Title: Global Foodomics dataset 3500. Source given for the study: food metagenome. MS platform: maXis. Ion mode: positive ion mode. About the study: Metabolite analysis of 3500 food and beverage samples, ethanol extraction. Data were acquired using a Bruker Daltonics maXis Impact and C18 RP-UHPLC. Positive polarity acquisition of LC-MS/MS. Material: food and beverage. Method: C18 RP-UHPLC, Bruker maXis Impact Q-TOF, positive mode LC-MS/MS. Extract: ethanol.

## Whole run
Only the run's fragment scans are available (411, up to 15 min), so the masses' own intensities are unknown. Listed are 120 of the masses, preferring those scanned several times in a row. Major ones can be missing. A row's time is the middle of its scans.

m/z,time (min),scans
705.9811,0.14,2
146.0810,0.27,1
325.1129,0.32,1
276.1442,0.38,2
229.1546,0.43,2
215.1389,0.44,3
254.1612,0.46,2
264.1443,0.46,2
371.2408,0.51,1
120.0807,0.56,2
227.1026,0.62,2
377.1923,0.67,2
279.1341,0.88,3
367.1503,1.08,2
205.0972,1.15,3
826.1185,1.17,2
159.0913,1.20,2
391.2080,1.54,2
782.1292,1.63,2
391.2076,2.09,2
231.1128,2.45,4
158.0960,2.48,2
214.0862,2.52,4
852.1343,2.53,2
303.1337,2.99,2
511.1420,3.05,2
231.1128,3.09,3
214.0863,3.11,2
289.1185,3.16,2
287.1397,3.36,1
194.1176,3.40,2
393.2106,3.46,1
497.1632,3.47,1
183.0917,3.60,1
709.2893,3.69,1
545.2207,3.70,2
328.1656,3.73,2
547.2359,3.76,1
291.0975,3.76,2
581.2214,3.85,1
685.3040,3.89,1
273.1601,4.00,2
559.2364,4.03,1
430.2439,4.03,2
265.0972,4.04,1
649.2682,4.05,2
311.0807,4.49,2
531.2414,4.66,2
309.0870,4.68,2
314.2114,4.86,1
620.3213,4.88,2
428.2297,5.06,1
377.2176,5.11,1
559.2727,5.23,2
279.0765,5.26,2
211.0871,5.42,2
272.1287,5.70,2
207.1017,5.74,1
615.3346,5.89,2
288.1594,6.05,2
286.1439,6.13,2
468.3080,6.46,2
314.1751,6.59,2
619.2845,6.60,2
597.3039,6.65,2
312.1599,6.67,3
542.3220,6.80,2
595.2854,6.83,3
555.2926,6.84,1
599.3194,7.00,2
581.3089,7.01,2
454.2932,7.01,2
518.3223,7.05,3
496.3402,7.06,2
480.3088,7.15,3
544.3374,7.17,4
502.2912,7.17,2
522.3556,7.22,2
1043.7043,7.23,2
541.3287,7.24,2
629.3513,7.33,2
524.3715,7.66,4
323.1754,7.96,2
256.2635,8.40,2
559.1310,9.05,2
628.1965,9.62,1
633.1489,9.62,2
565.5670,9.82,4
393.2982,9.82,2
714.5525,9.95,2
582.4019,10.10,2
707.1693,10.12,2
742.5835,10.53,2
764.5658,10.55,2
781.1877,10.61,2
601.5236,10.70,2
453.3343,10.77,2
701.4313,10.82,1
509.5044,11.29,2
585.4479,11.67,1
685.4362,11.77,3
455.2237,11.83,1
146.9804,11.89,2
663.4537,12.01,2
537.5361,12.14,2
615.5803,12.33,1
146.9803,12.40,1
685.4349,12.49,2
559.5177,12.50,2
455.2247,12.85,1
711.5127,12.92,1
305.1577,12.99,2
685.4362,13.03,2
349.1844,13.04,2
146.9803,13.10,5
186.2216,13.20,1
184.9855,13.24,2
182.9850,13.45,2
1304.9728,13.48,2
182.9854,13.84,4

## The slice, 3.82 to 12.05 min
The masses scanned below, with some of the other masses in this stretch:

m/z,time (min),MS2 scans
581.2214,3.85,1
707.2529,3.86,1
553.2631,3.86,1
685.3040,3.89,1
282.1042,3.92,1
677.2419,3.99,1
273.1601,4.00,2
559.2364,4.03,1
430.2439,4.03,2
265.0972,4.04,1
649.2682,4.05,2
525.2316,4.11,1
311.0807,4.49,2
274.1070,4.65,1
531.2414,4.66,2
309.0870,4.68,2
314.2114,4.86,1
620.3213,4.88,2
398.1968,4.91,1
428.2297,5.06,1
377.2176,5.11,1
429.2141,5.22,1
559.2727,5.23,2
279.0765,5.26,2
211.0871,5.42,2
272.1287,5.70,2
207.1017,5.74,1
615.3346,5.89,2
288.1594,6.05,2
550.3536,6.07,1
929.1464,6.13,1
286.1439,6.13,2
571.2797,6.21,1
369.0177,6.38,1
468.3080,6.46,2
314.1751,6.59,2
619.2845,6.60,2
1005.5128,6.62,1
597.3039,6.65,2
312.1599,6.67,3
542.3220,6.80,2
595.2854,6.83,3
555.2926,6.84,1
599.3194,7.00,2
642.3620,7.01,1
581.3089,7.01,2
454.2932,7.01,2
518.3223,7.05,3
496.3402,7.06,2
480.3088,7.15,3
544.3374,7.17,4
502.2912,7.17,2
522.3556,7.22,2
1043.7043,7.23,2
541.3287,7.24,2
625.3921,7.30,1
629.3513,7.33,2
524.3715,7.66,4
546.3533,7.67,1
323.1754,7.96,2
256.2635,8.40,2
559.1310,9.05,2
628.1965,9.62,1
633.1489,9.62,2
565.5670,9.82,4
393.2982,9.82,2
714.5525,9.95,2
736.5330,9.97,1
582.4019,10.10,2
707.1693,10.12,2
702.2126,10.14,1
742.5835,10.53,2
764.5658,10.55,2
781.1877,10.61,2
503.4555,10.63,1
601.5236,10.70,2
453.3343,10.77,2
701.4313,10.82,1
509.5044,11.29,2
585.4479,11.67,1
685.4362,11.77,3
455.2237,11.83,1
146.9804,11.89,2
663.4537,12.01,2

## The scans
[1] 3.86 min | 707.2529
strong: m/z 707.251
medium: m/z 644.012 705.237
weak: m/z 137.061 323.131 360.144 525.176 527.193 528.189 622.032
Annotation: Ion formula probably C32H44NaO16+.

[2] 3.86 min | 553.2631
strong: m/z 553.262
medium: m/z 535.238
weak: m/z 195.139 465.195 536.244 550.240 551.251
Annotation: Ion formula probably C26H42NaO11+. A better scan would help confirm this.

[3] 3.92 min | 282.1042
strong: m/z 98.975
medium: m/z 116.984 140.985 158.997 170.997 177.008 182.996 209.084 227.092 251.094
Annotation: Unknown.

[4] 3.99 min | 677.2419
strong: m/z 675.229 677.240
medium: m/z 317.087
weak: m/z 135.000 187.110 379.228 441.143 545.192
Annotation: Ion formula probably C31H42NaO15+.

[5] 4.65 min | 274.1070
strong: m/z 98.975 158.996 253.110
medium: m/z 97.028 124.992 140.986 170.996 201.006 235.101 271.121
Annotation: Fragments with one fitting formula: 97.028 C5H5O2+.

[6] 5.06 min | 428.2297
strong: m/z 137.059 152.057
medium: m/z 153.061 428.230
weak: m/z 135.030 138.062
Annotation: Unknown.

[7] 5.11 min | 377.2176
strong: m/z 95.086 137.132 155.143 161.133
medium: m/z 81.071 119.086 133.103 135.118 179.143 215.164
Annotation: Likely formula C18H32O8 ([M+H]+, ion C18H33O8+).
Assigned peaks:
  m/z 81.071 C6H9+
  m/z 95.086 C7H11+
  m/z 119.086 C9H11+
  m/z 137.132 C10H17+
  m/z 155.143 C10H19O+
  m/z 161.133 C12H17+
  m/z 179.143 C12H19O+
  m/z 215.164 C12H23O3+

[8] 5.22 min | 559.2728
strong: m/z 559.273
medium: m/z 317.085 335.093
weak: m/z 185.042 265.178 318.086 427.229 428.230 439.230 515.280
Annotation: Likely formula C25H44O12 ([M+Na]+, ion C25H44NaO12+).
Assigned peaks:
  m/z 185.042 C6H10NaO5+
  m/z 265.178 C14H26NaO3+
  m/z 317.085 C11H18NaO9+
  m/z 427.229 C20H36NaO8+
  m/z 439.230 C21H36NaO8+
  m/z 559.273 precursor

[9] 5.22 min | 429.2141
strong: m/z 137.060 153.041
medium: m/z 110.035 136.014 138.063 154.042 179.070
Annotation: Fragments with one fitting formula: 137.060 C8H9O2+, 110.035 C4H4N3O+.

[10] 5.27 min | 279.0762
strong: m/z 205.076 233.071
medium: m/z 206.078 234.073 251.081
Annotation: Likely formula C16H10N2O3 ([M+H]+, ion C16H11N2O3+).
Assigned peaks:
  m/z 205.076 C14H9N2+
  m/z 233.071 C15H9N2O+
  m/z 251.081 C15H11N2O2+
Ranked candidates for C16H10N2O3 [M+H]+:
  1-(furan-3-yl)-9H-pyrido[3,4-b]indole-3-carboxylic acid, O=C(O)c1cc2c([nH]c3ccccc32)c(-c2ccoc2)n1: 17%
  Dehydroxymethylflazine, O=C(O)c1cc2c([nH]c3ccccc32)c(-c2ccco2)n1: 15%
  other: 68%

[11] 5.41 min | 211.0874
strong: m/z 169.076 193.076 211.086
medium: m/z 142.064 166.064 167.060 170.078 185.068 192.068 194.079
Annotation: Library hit: 1-acetyl beta carboline; C13H10N2O; [M+H]+; CC(=O)c1nccc2c1[nH]c1ccccc12. Belongs to Alkaloids and derivatives / Harmala alkaloids.
Assigned peaks:
  m/z 166.064 C12H8N+
  m/z 167.060 C11H7N2+
  m/z 169.076 C11H9N2+
  m/z 193.076 C13H9N2+
  m/z 211.086 precursor

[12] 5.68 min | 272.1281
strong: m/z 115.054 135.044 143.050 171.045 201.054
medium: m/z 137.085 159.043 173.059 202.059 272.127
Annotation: Level 2: Piperyline | C16H17NO3 | [M+H]+ | O=C(C=CC=Cc1ccc2c(c1)OCO2)N1CCCC1 Isomers are not excluded. Compound class: Organoheterocyclic compounds / Benzodioxoles.
Assigned peaks:
  m/z 115.054 C9H7+
  m/z 135.044 C8H7O2+
  m/z 143.050 C10H7O+
  m/z 171.045 C11H7O2+
  m/z 173.059 C11H9O2+ (*C=CC=Cc1ccc2c(c1)OCO2)
  m/z 201.054 C12H9O3+ (*C(=O)C=CC=Cc1ccc2c(c1)OCO2)
  m/z 272.127 precursor

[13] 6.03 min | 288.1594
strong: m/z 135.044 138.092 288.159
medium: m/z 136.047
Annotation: [M+H]+ of Piperanine (C17H21NO3); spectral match. O=C(C=CCCc1ccc2c(c1)OCO2)N1CCCCC1. Compound class: Organoheterocyclic compounds / Benzodioxoles.
Assigned peaks:
  m/z 135.044 C8H7O2+ methylenedioxybenzyl or methoxybenzoyl
  m/z 138.092 C8H12NO+ (*C=CC(=O)N1CCCCC1)
  m/z 288.159 precursor

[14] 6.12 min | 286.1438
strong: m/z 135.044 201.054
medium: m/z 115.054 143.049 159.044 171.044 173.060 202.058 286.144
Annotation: [M+H]+ of Piperine (C17H19NO3); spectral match. O=C(C=CC=Cc1ccc2c(c1)OCO2)N1CCCCC1. Class: Alkaloids and derivatives.
Assigned peaks:
  m/z 115.054 C9H7+
  m/z 135.044 C8H7O2+
  m/z 143.049 C10H7O+
  m/z 159.044 C10H7O2+
  m/z 171.044 C11H7O2+
  m/z 173.060 C11H9O2+ (*C=CC=Cc1ccc2c(c1)OCO2)
  m/z 201.054 C12H9O3+ (*C(=O)C=CC=Cc1ccc2c(c1)OCO2)
  m/z 286.144 precursor

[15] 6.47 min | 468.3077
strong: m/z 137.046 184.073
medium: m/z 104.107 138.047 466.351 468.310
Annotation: lysophosphatidylcholine; LPC 14:0; C22H46NO7P; [M+H]+.
Assigned peaks:
  m/z 104.107 C5H14NO+
  m/z 137.046 C7H7NO2+•
  m/z 184.073 C5H15NO4P+
  m/z 468.310 precursor

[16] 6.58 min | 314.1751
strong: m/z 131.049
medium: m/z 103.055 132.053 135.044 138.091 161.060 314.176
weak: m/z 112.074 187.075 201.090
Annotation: Ion formula C19H24NO3+; adduct and structure open. Likely class: Benzodioxoles.
Assigned peaks:
  m/z 103.055 C8H7+
  m/z 131.049 C9H7O+
  m/z 135.044 C8H7O2+
  m/z 138.091 C8H12NO+
  m/z 161.060 C10H9O2+
  m/z 187.075 C12H11O2+
  m/z 201.090 C13H13O2+
  m/z 314.176 precursor

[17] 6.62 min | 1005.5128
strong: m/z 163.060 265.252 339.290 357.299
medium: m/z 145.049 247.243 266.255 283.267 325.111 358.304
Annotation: Fragments with one fitting formula: 163.060 C6H11O5+, 145.049 C6H9O4+. Often a marker: 163.060 (hexose oxonium); isomers are possible.

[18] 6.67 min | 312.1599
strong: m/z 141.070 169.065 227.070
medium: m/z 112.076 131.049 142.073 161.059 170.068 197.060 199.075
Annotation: Ion formula C19H22NO3+; adduct and structure open. Likely class: Benzodioxoles.
Assigned peaks:
  m/z 112.076 C6H10NO+
  m/z 131.049 C9H7O+
  m/z 141.070 C11H9+
  m/z 161.059 C10H9O2+
  m/z 169.065 C12H9O+
  m/z 197.060 C13H9O2+
  m/z 199.075 C13H11O2+
  m/z 227.070 C14H11O3+

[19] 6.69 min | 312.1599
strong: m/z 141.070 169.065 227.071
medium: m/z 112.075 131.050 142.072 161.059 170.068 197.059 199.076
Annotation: Ion formula C19H22NO3+; adduct and structure open. Likely class: Benzodioxoles.
Assigned peaks:
  m/z 112.075 C6H10NO+
  m/z 141.070 C11H9+
  m/z 161.059 C10H9O2+
  m/z 169.065 C12H9O+
  m/z 197.059 C13H9O2+
  m/z 199.076 C13H11O2+
  m/z 227.071 C14H11O3+

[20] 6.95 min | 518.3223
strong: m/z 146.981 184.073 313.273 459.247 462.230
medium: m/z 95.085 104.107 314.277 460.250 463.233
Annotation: Ion formula C24H50NNaO7P+; adduct and structure open. Likely class: Glycerophospholipids.
Assigned peaks:
  m/z 95.085 C7H11+
  m/z 104.107 C5H14NO+
  m/z 146.981 C2H5NaO4P+
  m/z 313.273 C19H37O3+
  m/z 459.247 C21H41NaO7P+

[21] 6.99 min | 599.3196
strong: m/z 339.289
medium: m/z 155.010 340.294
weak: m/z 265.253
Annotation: Likely formula C27H51O12P ([M+H]+, ion C27H52O12P+). Likely class: Glycerophospholipids.
Assigned peaks:
  m/z 155.010 C3H8O5P+
  m/z 265.253 C18H33O+
  m/z 339.289 C21H39O3+

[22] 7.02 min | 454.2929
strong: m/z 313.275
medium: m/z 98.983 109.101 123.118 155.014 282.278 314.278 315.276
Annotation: Lipid: LPE 16:0 (C21H44NO7P, [M+H]+). The spectrum gives chain length, not branching or attachment site.
Assigned peaks:
  m/z 98.983 H4O4P+
  m/z 109.101 C8H13+
  m/z 123.118 C9H15+
  m/z 282.278 C18H36NO+
  m/z 313.275 C19H37O3+

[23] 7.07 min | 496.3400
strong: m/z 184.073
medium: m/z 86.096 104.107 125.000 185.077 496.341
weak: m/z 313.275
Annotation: lysophosphatidylcholine; LPC 16:0; C24H50NO7P; [M+H]+. Branching and the place of the chain on the backbone are not determined.
Assigned peaks:
  m/z 86.096 C5H12N+
  m/z 104.107 C5H14NO+
  m/z 125.000 C2H6O4P+
  m/z 184.073 C5H15NO4P+
  m/z 496.341 precursor

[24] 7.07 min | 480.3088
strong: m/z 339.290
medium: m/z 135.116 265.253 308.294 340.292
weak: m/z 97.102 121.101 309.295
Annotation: LPE 18:1, C23H46NO7P, [M+H]+; lysophosphatidylethanolamine by its class-specific fragments.
Assigned peaks:
  m/z 121.101 C9H13+
  m/z 135.116 C10H15+
  m/z 308.294 C20H38NO+
  m/z 339.290 C21H39O3+

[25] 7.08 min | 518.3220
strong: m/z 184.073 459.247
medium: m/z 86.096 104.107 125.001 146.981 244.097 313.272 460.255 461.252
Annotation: Appears at about the same time as scan 23, and together they fit one molecule, C24H50NO7P, as [M+H]+ there and [M+Na]+ here. So this ion is probably C24H50NNaO7P+.
Assigned peaks:
  m/z 86.096 C5H12N+
  m/z 104.107 C5H14NO+
  m/z 146.981 C2H5NaO4P+
  m/z 459.247 C21H41NaO7P+

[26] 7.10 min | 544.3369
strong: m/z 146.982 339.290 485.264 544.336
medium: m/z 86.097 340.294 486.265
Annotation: Likely formula C26H52NO7P ([M+Na]+, ion C26H52NNaO7P+). Likely class: Glycerophospholipids.
Assigned peaks:
  m/z 86.097 C5H12N+
  m/z 146.982 C2H5NaO4P+
  m/z 339.290 C21H39O3+
  m/z 485.264 C23H43NaO7P+
  m/z 544.336 precursor

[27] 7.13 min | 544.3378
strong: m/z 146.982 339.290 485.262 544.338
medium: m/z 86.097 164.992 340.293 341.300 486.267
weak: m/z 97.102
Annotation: Likely formula C26H52NO7P ([M+Na]+, ion C26H52NNaO7P+). Likely class: Glycerophospholipids.
Assigned peaks:
  m/z 86.097 C5H12N+
  m/z 97.102 C7H13+
  m/z 146.982 C2H5NaO4P+
  m/z 164.992 C2H7NaO5P+
  m/z 339.290 C21H39O3+
  m/z 544.338 precursor

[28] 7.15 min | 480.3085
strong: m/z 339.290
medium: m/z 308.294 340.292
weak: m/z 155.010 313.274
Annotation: Lipid: LPE 18:1 (C23H46NO7P, [M+H]+).
Assigned peaks:
  m/z 155.010 C3H8O5P+
  m/z 308.294 C20H38NO+
  m/z 313.274 C19H37O3+
  m/z 339.290 C21H39O3+

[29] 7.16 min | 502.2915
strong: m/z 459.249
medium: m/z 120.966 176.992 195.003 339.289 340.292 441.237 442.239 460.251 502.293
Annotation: Appears at about the same time as scan 24, and the two masses fit one molecule, C23H46NO7P, as [M+H]+ there and [M+Na]+ here. C23H46NO7P, seen as [M+Na]+: LPE 18:1. Double-bond position and branching are not determined. Compound class: lysophosphatidylethanolamine.
Assigned peaks:
  m/z 176.992 C3H7NaO5P+
  m/z 195.003 C3H9NaO6P+
  m/z 339.289 C21H39O3+
  m/z 441.237 C21H39NaO6P+
  m/z 459.249 C21H41NaO7P+
  m/z 502.293 precursor

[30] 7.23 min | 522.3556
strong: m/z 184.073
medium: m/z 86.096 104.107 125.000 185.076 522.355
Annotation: Elutes with scan 26, and together they fit one molecule, C26H52NO7P, as [M+Na]+ there and [M+H]+ here. lysophosphatidylcholine; LPC 18:1; C26H52NO7P; [M+H]+.
Assigned peaks:
  m/z 86.096 C5H12N+
  m/z 104.107 C5H14NO+
  m/z 125.000 C2H6O4P+
  m/z 184.073 C5H15NO4P+
  m/z 522.355 precursor

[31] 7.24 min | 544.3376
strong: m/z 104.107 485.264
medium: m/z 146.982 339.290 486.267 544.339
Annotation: Comes out with scan 30, and together they fit one molecule, C26H52NO7P, as [M+H]+ there and [M+Na]+ here. Tentative: LPC 18:1 (C26H52NO7P, [M+Na]+). Double-bond position and branching are not determined. Compound class: lysophosphatidylcholine.
Assigned peaks:
  m/z 104.107 C5H14NO+
  m/z 146.982 C2H5NaO4P+
  m/z 339.290 C21H39O3+
  m/z 485.264 C23H43NaO7P+
  m/z 544.339 precursor

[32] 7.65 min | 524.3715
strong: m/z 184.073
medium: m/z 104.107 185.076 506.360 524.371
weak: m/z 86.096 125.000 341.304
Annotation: lysophosphatidylcholine; LPC 18:0; C26H54NO7P; [M+H]+.
Assigned peaks:
  m/z 86.096 C5H12N+
  m/z 104.107 C5H14NO+
  m/z 125.000 C2H6O4P+
  m/z 184.073 C5H15NO4P+
  m/z 341.304 C21H41O3+
  m/z 506.360 C26H53NO6P+
  m/z 524.371 precursor

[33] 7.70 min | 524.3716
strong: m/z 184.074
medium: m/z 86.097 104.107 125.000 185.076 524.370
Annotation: lysophosphatidylcholine; LPC 18:0; C26H54NO7P; [M+H]+.
Assigned peaks:
  m/z 86.097 C5H12N+
  m/z 104.107 C5H14NO+
  m/z 125.000 C2H6O4P+
  m/z 184.074 C5H15NO4P+
  m/z 524.370 precursor

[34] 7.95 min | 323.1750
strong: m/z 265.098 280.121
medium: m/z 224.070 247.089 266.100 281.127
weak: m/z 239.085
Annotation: [M+H]+ of C20H22N2O2, probably 1,4-Bis(N-isopropylamino)anthraquinone, CC(C)Nc1ccc(NC(C)C)c2c1C(=O)c1ccccc1C2=O. Likely class: Anthracenes.
Assigned peaks:
  m/z 224.070 C14H10NO2+
  m/z 265.098 C16H13N2O2+
  m/z 280.121 C17H16N2O2+•
Ranked candidates for C20H22N2O2 [M+H]+:
  1,4-Bis(N-isopropylamino)anthraquinone, CC(C)Nc1ccc(NC(C)C)c2c1C(=O)c1ccccc1C2=O: 79%
  other: 21%

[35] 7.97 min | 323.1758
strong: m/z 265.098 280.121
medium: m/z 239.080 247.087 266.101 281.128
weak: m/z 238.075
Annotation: Putatively 1,4-Bis(N-isopropylamino)anthraquinone (C20H22N2O2, [M+H]+): CC(C)Nc1ccc(NC(C)C)c2c1C(=O)c1ccccc1C2=O.
Assigned peaks:
  m/z 280.121 C17H16N2O2+•
  m/z 281.128 C17H17N2O2+

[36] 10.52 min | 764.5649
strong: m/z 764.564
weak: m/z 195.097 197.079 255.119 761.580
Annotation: Tentatively the lipid HexCer 36:2;O3 (C42H79NO9, [M+Na]+). A better scan would help confirm this.
Assigned peaks:
  m/z 197.079 C8H14NaO4+
  m/z 255.119 C11H20NaO5+
  m/z 764.564 precursor

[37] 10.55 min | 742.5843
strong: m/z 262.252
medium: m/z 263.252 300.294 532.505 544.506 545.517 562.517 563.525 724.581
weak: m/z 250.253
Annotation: Appears at about the same time as scan 36, and the two masses fit one molecule, C42H79NO9, as [M+Na]+ there and [M+H]+ here. That would make the ion C42H80NO9+.
Assigned peaks:
  m/z 250.253 C17H32N+
  m/z 262.252 C18H32N+
  m/z 562.517 C36H68NO3+

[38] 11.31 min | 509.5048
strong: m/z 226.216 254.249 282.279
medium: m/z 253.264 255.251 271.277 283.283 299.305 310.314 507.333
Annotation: Likely formula C32H64N2O2 ([M+H]+, ion C32H65N2O2+). Likely class: Fatty Acyls.
Assigned peaks:
  m/z 226.216 C14H28NO+
  m/z 253.264 C16H33N2+
  m/z 254.249 C16H32NO+
  m/z 282.279 C18H36NO+
  m/z 299.305 C18H39N2O+
Ranked candidates for C32H64N2O2 [M+H]+:
  N-[2-(tetradecanoylamino)ethyl]hexadecanamide, CCCCCCCCCCCCCCCC(=O)NCCNC(=O)CCCCCCCCCCCCC: 50%
  other: 50%

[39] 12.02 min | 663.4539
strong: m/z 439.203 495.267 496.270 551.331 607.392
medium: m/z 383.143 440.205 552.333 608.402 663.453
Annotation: C42H63O4P, seen as [M+H]+. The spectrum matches Tris(2,4-di-tert-butylphenyl)phosphate, CC(C)(C)c1ccc(OP(=O)(Oc2ccc(C(C)(C)C)cc2C(C)(C)C)Oc2ccc(C(C)(C)C)cc2C(C)(C)C)c(C(C)(C)C)c1 (MSI level 2). Class: Organic acids and derivatives / Organic phosphoric acids and derivatives.
Assigned peaks:
  m/z 439.203 C26H32O4P+
  m/z 495.267 C30H40O4P+
  m/z 607.392 C38H56O4P+
  m/z 663.453 precursor

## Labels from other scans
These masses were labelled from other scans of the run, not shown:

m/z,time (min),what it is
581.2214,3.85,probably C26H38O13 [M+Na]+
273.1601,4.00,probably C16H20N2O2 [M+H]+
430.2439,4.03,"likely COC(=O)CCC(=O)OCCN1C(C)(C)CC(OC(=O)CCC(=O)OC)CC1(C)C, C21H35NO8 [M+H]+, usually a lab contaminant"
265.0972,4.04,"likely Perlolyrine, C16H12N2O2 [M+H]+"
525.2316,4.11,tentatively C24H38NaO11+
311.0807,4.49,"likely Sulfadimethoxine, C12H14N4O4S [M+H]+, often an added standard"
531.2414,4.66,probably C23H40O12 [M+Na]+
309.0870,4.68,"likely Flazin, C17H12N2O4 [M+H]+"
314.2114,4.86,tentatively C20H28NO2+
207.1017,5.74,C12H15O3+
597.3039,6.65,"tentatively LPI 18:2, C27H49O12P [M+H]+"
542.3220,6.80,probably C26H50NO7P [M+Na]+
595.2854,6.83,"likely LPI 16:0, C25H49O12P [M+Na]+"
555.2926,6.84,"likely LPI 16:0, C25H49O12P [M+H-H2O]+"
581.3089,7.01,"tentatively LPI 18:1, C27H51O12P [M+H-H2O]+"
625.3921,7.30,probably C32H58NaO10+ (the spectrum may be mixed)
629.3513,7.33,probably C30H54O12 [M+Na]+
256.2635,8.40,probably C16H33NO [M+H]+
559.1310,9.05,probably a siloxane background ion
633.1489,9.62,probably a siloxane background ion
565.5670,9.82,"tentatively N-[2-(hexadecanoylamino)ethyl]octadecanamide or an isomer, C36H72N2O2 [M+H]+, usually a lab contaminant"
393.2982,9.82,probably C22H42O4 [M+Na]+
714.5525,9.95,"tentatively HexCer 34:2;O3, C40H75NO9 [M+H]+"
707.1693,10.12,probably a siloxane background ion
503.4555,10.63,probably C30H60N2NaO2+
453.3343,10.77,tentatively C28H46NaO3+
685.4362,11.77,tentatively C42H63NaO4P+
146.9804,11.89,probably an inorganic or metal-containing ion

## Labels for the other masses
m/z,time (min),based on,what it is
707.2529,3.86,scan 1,tentatively C32H44NaO16+
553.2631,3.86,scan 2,tentatively C26H42NaO11+
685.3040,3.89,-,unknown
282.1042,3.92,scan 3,unknown
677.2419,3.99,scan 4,tentatively C31H42NaO15+
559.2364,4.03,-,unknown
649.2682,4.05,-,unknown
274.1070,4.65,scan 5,unknown
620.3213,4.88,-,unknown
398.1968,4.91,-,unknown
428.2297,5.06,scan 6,unknown
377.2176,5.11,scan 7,probably C18H32O8 [M+H]+
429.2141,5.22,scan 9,unknown
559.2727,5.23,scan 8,probably C25H44O12 [M+Na]+
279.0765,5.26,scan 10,probably C16H10N2O3 [M+H]+
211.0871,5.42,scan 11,"putatively 1-acetyl beta carboline, C13H10N2O [M+H]+"
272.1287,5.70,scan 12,"putatively Piperyline, C16H17NO3 [M+H]+"
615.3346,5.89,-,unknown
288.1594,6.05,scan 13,"putatively Piperanine, C17H21NO3 [M+H]+"
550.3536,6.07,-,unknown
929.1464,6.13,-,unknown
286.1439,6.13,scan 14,"putatively Piperine, C17H19NO3 [M+H]+"
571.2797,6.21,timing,probably [2M+H]+ of the molecule that gives 286.1439 (putatively Piperine)
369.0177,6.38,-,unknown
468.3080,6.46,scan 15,"LPC 14:0, C22H46NO7P [M+H]+"
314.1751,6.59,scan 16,C19H24NO3+
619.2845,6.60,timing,probably [M+Na]+ of the molecule that gives 597.3039 (tentatively LPI 18:2)
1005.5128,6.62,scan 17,unknown
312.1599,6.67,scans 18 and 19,C19H22NO3+
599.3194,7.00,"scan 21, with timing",probably [M+H]+ of the molecule that gives 581.3089 (tentatively LPI 18:1)
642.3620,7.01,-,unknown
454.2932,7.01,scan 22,"LPE 16:0, C21H44NO7P [M+H]+"
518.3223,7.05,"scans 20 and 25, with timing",probably [M+Na]+ of the molecule that gives 496.3402 (LPC 16:0)
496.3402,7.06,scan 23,"LPC 16:0, C24H50NO7P [M+H]+"
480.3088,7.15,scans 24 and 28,"LPE 18:1, C23H46NO7P [M+H]+"
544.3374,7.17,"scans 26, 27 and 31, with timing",probably [M+Na]+ of the molecule that gives 522.3556 (LPC 18:1)
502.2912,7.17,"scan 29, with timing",probably [M+Na]+ of the molecule that gives 480.3088 (LPE 18:1)
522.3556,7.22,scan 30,"LPC 18:1, C26H52NO7P [M+H]+"
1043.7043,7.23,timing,probably [2M+H]+ of the molecule that gives 522.3556 (LPC 18:1)
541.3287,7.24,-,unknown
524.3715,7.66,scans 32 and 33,"LPC 18:0, C26H54NO7P [M+H]+"
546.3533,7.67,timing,probably [M+Na]+ of the molecule that gives 524.3715 (LPC 18:0)
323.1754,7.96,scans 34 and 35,"likely 1,4-Bis(N-isopropylamino)anthraquinone, C20H22N2O2 [M+H]+, usually a lab contaminant"
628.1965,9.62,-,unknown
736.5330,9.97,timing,probably [M+Na]+ of the molecule that gives 714.5525 (tentatively HexCer 34:2;O3)
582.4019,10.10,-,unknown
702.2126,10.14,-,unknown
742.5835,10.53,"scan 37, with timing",probably [M+H]+ of the molecule that gives 764.5658 (tentatively HexCer 36:2;O3)
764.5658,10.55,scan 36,"tentatively HexCer 36:2;O3, C42H79NO9 [M+Na]+"
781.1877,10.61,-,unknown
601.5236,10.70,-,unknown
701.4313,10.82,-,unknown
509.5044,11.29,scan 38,probably C32H64N2O2 [M+H]+
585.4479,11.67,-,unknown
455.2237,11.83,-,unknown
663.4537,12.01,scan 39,"putatively Tris(2,4-di-tert-butylphenyl)phosphate, C42H63O4P [M+H]+, usually a lab contaminant"

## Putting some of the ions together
- At 6.13 min, 2 masses probably come from one molecule, putatively Piperine (C17H19NO3): 286.1439 [M+H]+ and 571.2797 [2M+H]+.
- At 6.65 min, 2 masses probably come from one molecule, tentatively LPI 18:2 (C27H49O12P): 597.3039 [M+H]+ and 619.2845 [M+Na]+.
- At 7.01 min, 2 masses probably come from one molecule, tentatively LPI 18:1 (C27H51O12P): 581.3089 [M+H-H2O]+ and 599.3194 [M+H]+.
- At 7.06 min, 2 masses probably come from one molecule, LPC 16:0 (C24H50NO7P): 496.3402 [M+H]+ and 518.3223 [M+Na]+.
- At 7.15 min, 2 masses probably come from one molecule, LPE 18:1 (C23H46NO7P): 480.3088 [M+H]+ and 502.2912 [M+Na]+.
- At 7.22 min, 3 masses probably come from one molecule, LPC 18:1 (C26H52NO7P): 522.3556 [M+H]+, 544.3374 [M+Na]+ and 1043.7043 [2M+H]+.
- At 7.66 min, 2 masses probably come from one molecule, LPC 18:0 (C26H54NO7P): 524.3715 [M+H]+ and 546.3533 [M+Na]+.
- At 9.95 min, 2 masses probably come from one molecule, tentatively HexCer 34:2;O3 (C40H75NO9): 714.5525 [M+H]+ and 736.5330 [M+Na]+.
- At 10.55 min, 2 masses probably come from one molecule, tentatively HexCer 36:2;O3 (C42H79NO9): 764.5658 [M+Na]+ and 742.5835 [M+H]+.